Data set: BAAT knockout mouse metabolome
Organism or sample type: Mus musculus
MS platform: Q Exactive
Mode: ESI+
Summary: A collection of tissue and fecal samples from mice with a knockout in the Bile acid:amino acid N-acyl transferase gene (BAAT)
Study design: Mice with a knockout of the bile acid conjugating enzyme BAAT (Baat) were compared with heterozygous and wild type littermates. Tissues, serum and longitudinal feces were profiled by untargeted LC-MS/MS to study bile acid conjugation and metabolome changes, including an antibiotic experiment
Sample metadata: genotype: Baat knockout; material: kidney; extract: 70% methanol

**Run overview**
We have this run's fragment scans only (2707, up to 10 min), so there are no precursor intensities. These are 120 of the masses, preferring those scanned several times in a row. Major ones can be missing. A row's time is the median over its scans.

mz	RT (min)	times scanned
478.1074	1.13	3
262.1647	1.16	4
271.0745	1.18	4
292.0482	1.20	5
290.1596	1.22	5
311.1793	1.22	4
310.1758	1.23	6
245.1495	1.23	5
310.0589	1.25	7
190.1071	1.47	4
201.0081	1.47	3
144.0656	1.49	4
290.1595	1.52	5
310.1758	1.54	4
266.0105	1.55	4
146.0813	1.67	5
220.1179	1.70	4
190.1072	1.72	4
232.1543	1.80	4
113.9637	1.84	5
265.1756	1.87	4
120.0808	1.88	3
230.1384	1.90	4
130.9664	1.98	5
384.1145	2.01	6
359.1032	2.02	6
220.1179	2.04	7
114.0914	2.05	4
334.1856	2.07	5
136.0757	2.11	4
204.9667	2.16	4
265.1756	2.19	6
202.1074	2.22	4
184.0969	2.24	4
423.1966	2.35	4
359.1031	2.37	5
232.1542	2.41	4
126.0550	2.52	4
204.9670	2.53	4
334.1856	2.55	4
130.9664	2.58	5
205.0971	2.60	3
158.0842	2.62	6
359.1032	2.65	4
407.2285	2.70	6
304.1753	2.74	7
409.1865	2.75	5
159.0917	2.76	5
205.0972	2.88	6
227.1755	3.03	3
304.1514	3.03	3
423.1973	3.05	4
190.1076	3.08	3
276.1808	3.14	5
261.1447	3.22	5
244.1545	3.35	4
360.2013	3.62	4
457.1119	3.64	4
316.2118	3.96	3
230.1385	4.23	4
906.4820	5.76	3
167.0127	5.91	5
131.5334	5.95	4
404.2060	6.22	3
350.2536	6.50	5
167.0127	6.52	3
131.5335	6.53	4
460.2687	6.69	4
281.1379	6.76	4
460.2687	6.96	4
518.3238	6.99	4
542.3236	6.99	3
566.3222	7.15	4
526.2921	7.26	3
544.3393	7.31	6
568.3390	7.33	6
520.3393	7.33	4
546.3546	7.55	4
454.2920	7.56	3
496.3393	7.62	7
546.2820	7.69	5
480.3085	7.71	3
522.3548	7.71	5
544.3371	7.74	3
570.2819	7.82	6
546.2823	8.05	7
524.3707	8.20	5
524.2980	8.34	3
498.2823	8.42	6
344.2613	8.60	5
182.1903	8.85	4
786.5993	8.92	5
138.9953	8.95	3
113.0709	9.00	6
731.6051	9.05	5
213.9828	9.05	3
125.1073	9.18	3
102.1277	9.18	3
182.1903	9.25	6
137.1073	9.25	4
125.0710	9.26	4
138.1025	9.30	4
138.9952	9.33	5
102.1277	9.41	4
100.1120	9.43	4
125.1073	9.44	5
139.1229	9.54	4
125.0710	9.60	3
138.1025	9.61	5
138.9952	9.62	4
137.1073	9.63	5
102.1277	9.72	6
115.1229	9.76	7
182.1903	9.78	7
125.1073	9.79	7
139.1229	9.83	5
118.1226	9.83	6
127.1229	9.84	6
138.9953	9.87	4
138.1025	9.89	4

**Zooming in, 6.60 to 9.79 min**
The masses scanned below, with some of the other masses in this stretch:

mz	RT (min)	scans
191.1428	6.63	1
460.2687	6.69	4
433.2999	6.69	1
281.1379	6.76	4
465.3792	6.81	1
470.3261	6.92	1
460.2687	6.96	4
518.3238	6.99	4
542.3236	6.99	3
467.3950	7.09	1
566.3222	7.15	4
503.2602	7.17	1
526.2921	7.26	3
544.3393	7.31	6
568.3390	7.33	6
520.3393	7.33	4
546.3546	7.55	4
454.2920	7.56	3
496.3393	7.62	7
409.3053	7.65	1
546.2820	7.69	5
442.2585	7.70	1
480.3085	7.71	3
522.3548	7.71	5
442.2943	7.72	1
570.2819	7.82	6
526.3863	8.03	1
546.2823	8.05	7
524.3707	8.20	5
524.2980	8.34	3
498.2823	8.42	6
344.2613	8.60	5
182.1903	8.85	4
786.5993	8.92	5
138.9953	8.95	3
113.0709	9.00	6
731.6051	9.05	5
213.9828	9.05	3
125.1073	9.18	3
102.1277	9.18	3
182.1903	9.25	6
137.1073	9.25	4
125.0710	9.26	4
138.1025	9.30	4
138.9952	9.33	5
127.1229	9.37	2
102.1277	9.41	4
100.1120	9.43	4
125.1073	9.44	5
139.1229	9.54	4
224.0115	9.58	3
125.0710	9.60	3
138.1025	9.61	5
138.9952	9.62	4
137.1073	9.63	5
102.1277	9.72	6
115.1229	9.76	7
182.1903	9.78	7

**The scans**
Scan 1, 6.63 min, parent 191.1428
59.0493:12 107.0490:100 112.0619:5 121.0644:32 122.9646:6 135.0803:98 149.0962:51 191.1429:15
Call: Ion formula C13H19O+; adduct and structure open. Estimated probability 1.00.
Fragment ions:
- m/z 191.1429 precursor
- m/z 149.0962 C10H13O+ (loss of C3H6)
- m/z 135.0803 C9H11O+ (loss of C4H8)
- m/z 121.0644 C8H9O+ (loss of C5H10)
- m/z 107.0490 C7H7O+ (loss of C6H12)
- m/z 59.0493 C3H7O+ (loss of C10H12)

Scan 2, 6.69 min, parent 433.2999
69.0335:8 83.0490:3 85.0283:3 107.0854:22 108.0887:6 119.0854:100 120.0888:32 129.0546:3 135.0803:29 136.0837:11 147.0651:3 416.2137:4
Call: Low-mass fragments fit 135.0803 C9H11O+, 119.0854 C9H11+, 107.0854 C8H11+, 69.0335 C4H5O+.

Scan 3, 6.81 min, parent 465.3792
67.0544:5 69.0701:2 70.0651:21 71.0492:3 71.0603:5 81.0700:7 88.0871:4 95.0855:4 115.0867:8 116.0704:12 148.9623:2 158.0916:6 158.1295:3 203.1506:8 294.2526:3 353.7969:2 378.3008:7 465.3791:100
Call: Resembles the [M+H]+ spectrum of FA 18:2 amide of arginine (m/z 437.3486); the precursor differs by +C2H4. 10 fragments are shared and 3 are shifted. Ion C26H49N4O3+, neutral C26H48N4O3. The scaffold is a hypothesis.
Fragment ions:
- m/z 465.3791 precursor
- m/z 378.3008 C23H40NO3+ (loss of C3H9N3)
- m/z 203.1506 C8H19N4O2+
- m/z 158.1295 C7H16N3O+
- m/z 158.0916 C6H12N3O2+
- m/z 116.0704 C5H10NO2+
- m/z 115.0867 C5H11N2O+
- m/z 95.0855 C7H11+
- m/z 88.0871 C3H10N3+
- m/z 81.0700 C6H9+
- m/z 71.0492 C4H7O+
- m/z 70.0651 C4H8N+
- m/z 69.0701 C5H9+
- m/z 67.0544 C5H7+

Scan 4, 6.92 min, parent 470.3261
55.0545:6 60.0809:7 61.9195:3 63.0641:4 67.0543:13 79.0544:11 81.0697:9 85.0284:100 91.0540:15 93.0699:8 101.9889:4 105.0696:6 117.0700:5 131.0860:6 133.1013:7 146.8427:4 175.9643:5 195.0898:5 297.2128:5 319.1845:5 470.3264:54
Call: Ion formula C29H44NO4+; adduct and structure open. Estimated probability 0.94. Class: Fatty Acyls.
Fragment ions:
- m/z 470.3264 precursor
- m/z 133.1013 C10H13+
- m/z 131.0860 C10H11+
- m/z 117.0700 C9H9+
- m/z 105.0696 C8H9+
- m/z 93.0699 C7H9+
- m/z 91.0540 C7H7+
- m/z 85.0284 C4H5O2+
- m/z 81.0697 C6H9+
- m/z 79.0544 C6H7+
- m/z 67.0543 C5H7+
- m/z 60.0809 C3H10N+
- m/z 55.0545 C4H7+

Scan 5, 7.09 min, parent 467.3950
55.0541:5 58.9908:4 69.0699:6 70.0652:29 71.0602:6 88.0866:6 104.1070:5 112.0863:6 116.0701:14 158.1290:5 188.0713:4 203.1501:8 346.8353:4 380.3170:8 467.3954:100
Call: C26H51N4O3+; most likely C26H50N4O3 as [M+H]+. No structure assigned. Estimated probability 0.92. Class: Carboxylic acids and derivatives.
Fragment ions:
- m/z 467.3954 precursor
- m/z 380.3170 C23H42NO3+ (loss of C3H9N3)
- m/z 203.1501 C8H19N4O2+
- m/z 188.0713 C11H10NO2+
- m/z 158.1290 C7H16N3O+
- m/z 116.0701 C5H10NO2+
- m/z 112.0863 C5H10N3+
- m/z 104.1070 C5H14NO+
- m/z 88.0866 C3H10N3+
- m/z 71.0602 C3H7N2+
- m/z 70.0652 C4H8N+
- m/z 69.0699 C5H9+
- m/z 55.0541 C4H7+

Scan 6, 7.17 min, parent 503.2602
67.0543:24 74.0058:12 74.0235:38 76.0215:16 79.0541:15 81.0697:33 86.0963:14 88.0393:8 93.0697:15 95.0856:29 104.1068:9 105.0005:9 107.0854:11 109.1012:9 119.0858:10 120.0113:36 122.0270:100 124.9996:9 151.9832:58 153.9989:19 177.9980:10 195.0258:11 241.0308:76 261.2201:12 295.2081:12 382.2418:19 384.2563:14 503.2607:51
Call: C24H43N2O5S2+; most likely C24H42N2O5S2 as [M+H]+. No structure assigned. Estimated probability 0.92. Class: Carboxylic acids and derivatives.
Fragment ions:
- m/z 503.2607 precursor
- m/z 384.2563 C21H38NO3S+ (loss of C3H5NO2S)
- m/z 382.2418 C21H36NO3S+ (loss of C3H7NO2S)
- m/z 295.2081 C18H31OS+
- m/z 261.2201 C18H29O+
- m/z 177.9980 C5H8NO2S2+
- m/z 153.9989 C3H8NO2S2+
- m/z 151.9832 C3H6NO2S2+
- m/z 122.0270 C3H8NO2S+
- m/z 120.0113 C3H6NO2S+
- m/z 119.0858 C9H11+
- m/z 109.1012 C8H13+
- m/z 107.0854 C8H11+
- m/z 105.0005 C3H5O2S+
- m/z 104.1068 C5H14NO+
- m/z 95.0856 C7H11+
- m/z 93.0697 C7H9+
- m/z 88.0393 C3H6NO2+
- m/z 86.0963 C5H12N+
- m/z 81.0697 C6H9+
- m/z 79.0541 C6H7+
- m/z 76.0215 C2H6NS+
- m/z 74.0235 C2H4NO2+
- m/z 74.0058 C2H4NS+
- m/z 67.0543 C5H7+

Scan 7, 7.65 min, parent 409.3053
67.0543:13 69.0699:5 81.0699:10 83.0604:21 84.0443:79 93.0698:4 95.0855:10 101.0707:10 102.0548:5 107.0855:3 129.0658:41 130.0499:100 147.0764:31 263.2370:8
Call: Ion formula C23H41N2O4+; adduct and structure open. Estimated probability 1.00. Class: Carboxylic acids and derivatives.
Fragment ions:
- m/z 263.2370 C18H31O+ (loss of C5H10N2O3)
- m/z 147.0764 C5H11N2O3+
- m/z 130.0499 C5H8NO3+
- m/z 129.0658 C5H9N2O2+
- m/z 102.0548 C4H8NO2+
- m/z 101.0707 C4H9N2O+
- m/z 95.0855 C7H11+
- m/z 84.0443 C4H6NO+
- m/z 83.0604 C4H7N2+
- m/z 81.0699 C6H9+
- m/z 69.0699 C5H9+
- m/z 67.0543 C5H7+

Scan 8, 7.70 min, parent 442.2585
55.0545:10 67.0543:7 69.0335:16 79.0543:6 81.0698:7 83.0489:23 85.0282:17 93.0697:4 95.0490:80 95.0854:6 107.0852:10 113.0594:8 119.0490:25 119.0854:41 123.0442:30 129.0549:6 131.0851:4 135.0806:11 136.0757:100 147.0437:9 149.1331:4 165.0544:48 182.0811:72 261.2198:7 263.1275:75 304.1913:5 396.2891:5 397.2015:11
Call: Precursor ion composition C26H36NO5+; no structure assigned.
Fragment ions:
- m/z 397.2015 C24H29O5+ (loss of C2H7N)
- m/z 304.1913 C18H26NO3+ (loss of C8H10O2)
- m/z 263.1275 C15H19O4+ (loss of C11H17NO)
- m/z 182.0811 C9H12NO3+
- m/z 165.0544 C9H9O3+
- m/z 149.1331 C11H17+
- m/z 147.0437 C9H7O2+
- m/z 136.0757 C8H10NO+
- m/z 135.0806 C9H11O+
- m/z 129.0549 C6H9O3+
- m/z 123.0442 C7H7O2+
- m/z 119.0854 C9H11+
- m/z 119.0490 C8H7O+
- m/z 113.0594 C6H9O2+
- m/z 107.0852 C8H11+
- m/z 95.0854 C7H11+
- m/z 95.0490 C6H7O+
- m/z 93.0697 C7H9+
- m/z 85.0282 C4H5O2+
- m/z 83.0489 C5H7O+
- m/z 81.0698 C6H9+
- m/z 79.0543 C6H7+
- m/z 69.0335 C4H5O+
- m/z 67.0543 C5H7+
- m/z 55.0545 C4H7+

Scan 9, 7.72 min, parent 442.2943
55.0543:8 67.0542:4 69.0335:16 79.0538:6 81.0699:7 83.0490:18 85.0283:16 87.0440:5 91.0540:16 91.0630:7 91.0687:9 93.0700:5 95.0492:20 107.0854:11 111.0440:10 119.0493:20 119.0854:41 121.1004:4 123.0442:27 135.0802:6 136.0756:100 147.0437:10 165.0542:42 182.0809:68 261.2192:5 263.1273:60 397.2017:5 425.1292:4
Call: C27H39NO4, [M+H]+: FA 18:3 amide of tyrosine or an isomer (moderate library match).
Fragment ions:
- m/z 182.0809 C9H12NO3+
- m/z 165.0542 C9H9O3+
- m/z 147.0437 C9H7O2+
- m/z 136.0756 C8H10NO+
- m/z 123.0442 C7H7O2+
- m/z 121.1004 C9H13+
- m/z 119.0854 C9H11+
- m/z 119.0493 C8H7O+
- m/z 107.0854 C8H11+
- m/z 95.0492 C6H7O+
- m/z 93.0700 C7H9+
- m/z 91.0540 C7H7+
- m/z 81.0699 C6H9+
- m/z 79.0538 C6H7+

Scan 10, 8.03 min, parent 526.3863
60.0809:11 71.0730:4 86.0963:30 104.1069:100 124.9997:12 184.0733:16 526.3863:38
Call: Ion formula C26H57NO7P+; adduct and structure open. Estimated probability 1.00. Class: Glycerophospholipids.
Fragment ions:
- m/z 526.3863 precursor
- m/z 184.0733 C5H15NO4P+
- m/z 124.9997 C2H6O4P+
- m/z 104.1069 C5H14NO+
- m/z 86.0963 C5H12N+
- m/z 60.0809 C3H10N+

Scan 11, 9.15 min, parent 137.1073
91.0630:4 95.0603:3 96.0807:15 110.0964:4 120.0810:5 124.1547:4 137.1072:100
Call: Ion formula C8H13N2+; adduct and structure open. Estimated probability 0.99.
Fragment ions:
- m/z 137.1072 precursor
- m/z 120.0810 C8H10N+ (loss of NH3)
- m/z 110.0964 C7H12N+ (loss of HCN)
- m/z 96.0807 C6H10N+ (loss of C2H3N)
- m/z 95.0603 C5H7N2+ (loss of C3H6)

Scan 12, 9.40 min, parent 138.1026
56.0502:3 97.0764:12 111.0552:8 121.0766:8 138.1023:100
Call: Ion formula C7H12N3+; adduct and structure open. Estimated probability 1.00.
Fragment ions:
- m/z 138.1023 precursor
- m/z 121.0766 C7H9N2+ (loss of NH3)
- m/z 97.0764 C5H9N2+ (loss of C2H3N)
- m/z 56.0502 C3H6N+ (loss of C4H6N2)

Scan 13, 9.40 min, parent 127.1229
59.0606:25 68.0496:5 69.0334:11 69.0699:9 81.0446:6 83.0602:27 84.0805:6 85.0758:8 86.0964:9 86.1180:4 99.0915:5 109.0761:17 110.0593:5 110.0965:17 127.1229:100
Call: Ion formula C7H15N2+; adduct and structure open. Estimated probability 1.00.
Fragment ions:
- m/z 127.1229 precursor
- m/z 110.0965 C7H12N+ (loss of NH3)
- m/z 99.0915 C5H11N2+ (loss of C2H4)
- m/z 86.0964 C5H12N+ (loss of C2H3N)
- m/z 85.0758 C4H9N2+ (loss of C3H6)
- m/z 84.0805 C5H10N+ (loss of C2H5N)
- m/z 83.0602 C4H7N2+ (loss of C3H8)
- m/z 69.0699 C5H9+ (loss of C2H6N2)
- m/z 68.0496 C4H6N+ (loss of C3H9N)
- m/z 59.0606 C2H7N2+ (loss of C5H8)

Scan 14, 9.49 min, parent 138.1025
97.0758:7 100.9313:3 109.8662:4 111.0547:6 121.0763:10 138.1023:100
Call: Ion formula C7H12N3+; adduct and structure open. Estimated probability 0.99.
Fragment ions:
- m/z 138.1023 precursor
- m/z 121.0763 C7H9N2+ (loss of NH3)
- m/z 97.0758 C5H9N2+ (loss of C2H3N)

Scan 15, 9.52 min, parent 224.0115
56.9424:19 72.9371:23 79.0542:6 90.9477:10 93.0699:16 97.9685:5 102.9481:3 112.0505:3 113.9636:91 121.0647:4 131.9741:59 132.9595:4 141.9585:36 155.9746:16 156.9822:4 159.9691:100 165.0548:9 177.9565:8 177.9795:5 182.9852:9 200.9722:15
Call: Likely inorganic or metal-containing ion. Estimated probability 0.80.

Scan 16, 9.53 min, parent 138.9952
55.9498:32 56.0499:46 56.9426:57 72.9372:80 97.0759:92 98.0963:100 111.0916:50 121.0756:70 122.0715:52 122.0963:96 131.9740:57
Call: Likely iron adduct ion: FeC4H7N2+. A better scan would help confirm this. Estimated probability 0.91.

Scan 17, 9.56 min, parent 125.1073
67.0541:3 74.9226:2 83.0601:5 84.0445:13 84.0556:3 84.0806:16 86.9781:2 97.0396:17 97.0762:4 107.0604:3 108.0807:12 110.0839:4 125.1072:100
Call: Ion formula C7H13N2+; adduct and structure open.

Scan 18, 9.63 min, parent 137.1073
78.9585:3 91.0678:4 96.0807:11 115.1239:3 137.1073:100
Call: Ion formula C8H13N2+; adduct and structure open. Estimated probability 0.97.
Fragment ions:
- m/z 137.1073 precursor
- m/z 96.0807 C6H10N+ (loss of C2H3N)

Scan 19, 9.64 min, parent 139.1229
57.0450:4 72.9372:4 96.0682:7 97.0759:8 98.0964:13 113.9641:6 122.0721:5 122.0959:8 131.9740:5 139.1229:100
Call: Ion formula C8H15N2+; adduct and structure open. Estimated probability 1.00.
Fragment ions:
- m/z 139.1229 precursor
- m/z 122.0959 C8H12N+ (loss of NH3)
- m/z 98.0964 C6H12N+ (loss of C2H3N)
- m/z 97.0759 C5H9N2+ (loss of C3H6)
- m/z 57.0450 C2H5N2+ (loss of C6H10)

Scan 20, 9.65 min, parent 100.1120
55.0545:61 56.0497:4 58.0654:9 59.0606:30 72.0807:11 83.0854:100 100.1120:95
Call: Ion formula C6H14N+; adduct and structure open. Estimated probability 1.00. Class: Organonitrogen compounds. May be an in-source fragment.
Fragment ions:
- m/z 100.1120 precursor
- m/z 83.0854 C6H11+ (loss of NH3)
- m/z 72.0807 C4H10N+ (loss of C2H4)
- m/z 58.0654 C3H8N+ (loss of C3H6)
- m/z 55.0545 C4H7+ (loss of C2H7N)

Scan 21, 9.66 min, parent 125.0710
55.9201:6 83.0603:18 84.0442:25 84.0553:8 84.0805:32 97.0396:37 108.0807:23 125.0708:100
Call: Ion formula C6H9N2O+; adduct and structure open. Estimated probability 0.97.
Fragment ions:
- m/z 125.0708 precursor
- m/z 97.0396 C4H5N2O+ (loss of C2H4)
- m/z 84.0442 C4H6NO+ (loss of C2H3N)
- m/z 83.0603 C4H7N2+ (loss of C2H2O)

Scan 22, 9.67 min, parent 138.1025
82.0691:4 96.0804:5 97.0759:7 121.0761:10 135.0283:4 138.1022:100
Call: Ion formula C7H12N3+; adduct and structure open. Estimated probability 0.99.
Fragment ions:
- m/z 138.1022 precursor
- m/z 121.0761 C7H9N2+ (loss of NH3)
- m/z 97.0759 C5H9N2+ (loss of C2H3N)
- m/z 96.0804 C6H10N+ (loss of CH2N2)

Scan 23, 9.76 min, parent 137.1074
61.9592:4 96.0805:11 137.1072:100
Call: Ion formula C8H13N2+; adduct and structure open. A better scan would help confirm this. Estimated probability 0.97.
Fragment ions:
- m/z 137.1072 precursor
- m/z 96.0805 C6H10N+ (loss of C2H3N)

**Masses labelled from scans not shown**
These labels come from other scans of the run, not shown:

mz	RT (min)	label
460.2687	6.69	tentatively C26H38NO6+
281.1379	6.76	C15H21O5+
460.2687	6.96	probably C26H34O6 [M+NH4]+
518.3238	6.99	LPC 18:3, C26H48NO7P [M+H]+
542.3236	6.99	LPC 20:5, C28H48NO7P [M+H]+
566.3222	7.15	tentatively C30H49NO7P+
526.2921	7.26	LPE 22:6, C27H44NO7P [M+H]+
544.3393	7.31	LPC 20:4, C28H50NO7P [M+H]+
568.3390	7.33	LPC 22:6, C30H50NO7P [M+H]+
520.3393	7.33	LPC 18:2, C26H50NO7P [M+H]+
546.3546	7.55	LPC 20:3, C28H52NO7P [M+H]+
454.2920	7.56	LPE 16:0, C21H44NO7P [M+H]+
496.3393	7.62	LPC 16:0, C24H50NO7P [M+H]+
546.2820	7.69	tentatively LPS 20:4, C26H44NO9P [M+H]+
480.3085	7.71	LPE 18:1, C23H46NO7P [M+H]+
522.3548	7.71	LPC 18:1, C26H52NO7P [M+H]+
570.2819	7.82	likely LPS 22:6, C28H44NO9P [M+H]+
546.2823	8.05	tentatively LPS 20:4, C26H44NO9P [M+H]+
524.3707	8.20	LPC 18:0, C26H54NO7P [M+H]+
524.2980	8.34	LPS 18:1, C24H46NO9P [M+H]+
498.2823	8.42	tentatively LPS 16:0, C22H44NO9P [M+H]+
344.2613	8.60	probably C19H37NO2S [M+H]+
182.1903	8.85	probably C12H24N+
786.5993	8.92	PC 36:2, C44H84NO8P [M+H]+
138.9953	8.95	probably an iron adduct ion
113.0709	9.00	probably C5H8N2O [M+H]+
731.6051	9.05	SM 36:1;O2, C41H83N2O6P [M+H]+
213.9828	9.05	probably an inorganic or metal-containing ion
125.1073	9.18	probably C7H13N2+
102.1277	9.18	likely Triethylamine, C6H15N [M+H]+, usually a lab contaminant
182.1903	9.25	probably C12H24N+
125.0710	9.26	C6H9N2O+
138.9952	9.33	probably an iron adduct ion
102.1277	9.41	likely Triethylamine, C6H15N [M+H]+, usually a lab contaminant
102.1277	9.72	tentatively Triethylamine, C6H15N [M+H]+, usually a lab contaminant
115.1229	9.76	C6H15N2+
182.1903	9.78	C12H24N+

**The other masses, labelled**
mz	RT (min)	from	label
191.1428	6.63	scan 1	C13H19O+
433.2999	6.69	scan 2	no label
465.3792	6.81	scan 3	probably C26H48N4O3 [M+H]+
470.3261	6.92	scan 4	C29H44NO4+
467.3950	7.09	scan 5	probably C26H50N4O3 [M+H]+
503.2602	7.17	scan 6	probably C24H42N2O5S2 [M+H]+
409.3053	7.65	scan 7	C23H41N2O4+
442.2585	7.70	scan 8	C26H36NO5+
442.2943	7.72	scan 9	tentatively FA 18:3 amide of tyrosine or an isomer, C27H39NO4 [M+H]+
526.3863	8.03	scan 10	C26H57NO7P+
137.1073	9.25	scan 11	C8H13N2+
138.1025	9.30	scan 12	C7H12N3+
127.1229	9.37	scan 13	C7H15N2+
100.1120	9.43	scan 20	C6H14N+
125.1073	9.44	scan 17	probably C7H13N2+
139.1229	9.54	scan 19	C8H15N2+
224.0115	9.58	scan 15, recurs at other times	probably an inorganic or metal-containing ion (perhaps background, or a peak's tail)
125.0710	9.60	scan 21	C6H9N2O+
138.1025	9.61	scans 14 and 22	C7H12N3+
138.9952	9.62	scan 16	probably an iron adduct ion
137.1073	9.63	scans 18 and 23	C8H13N2+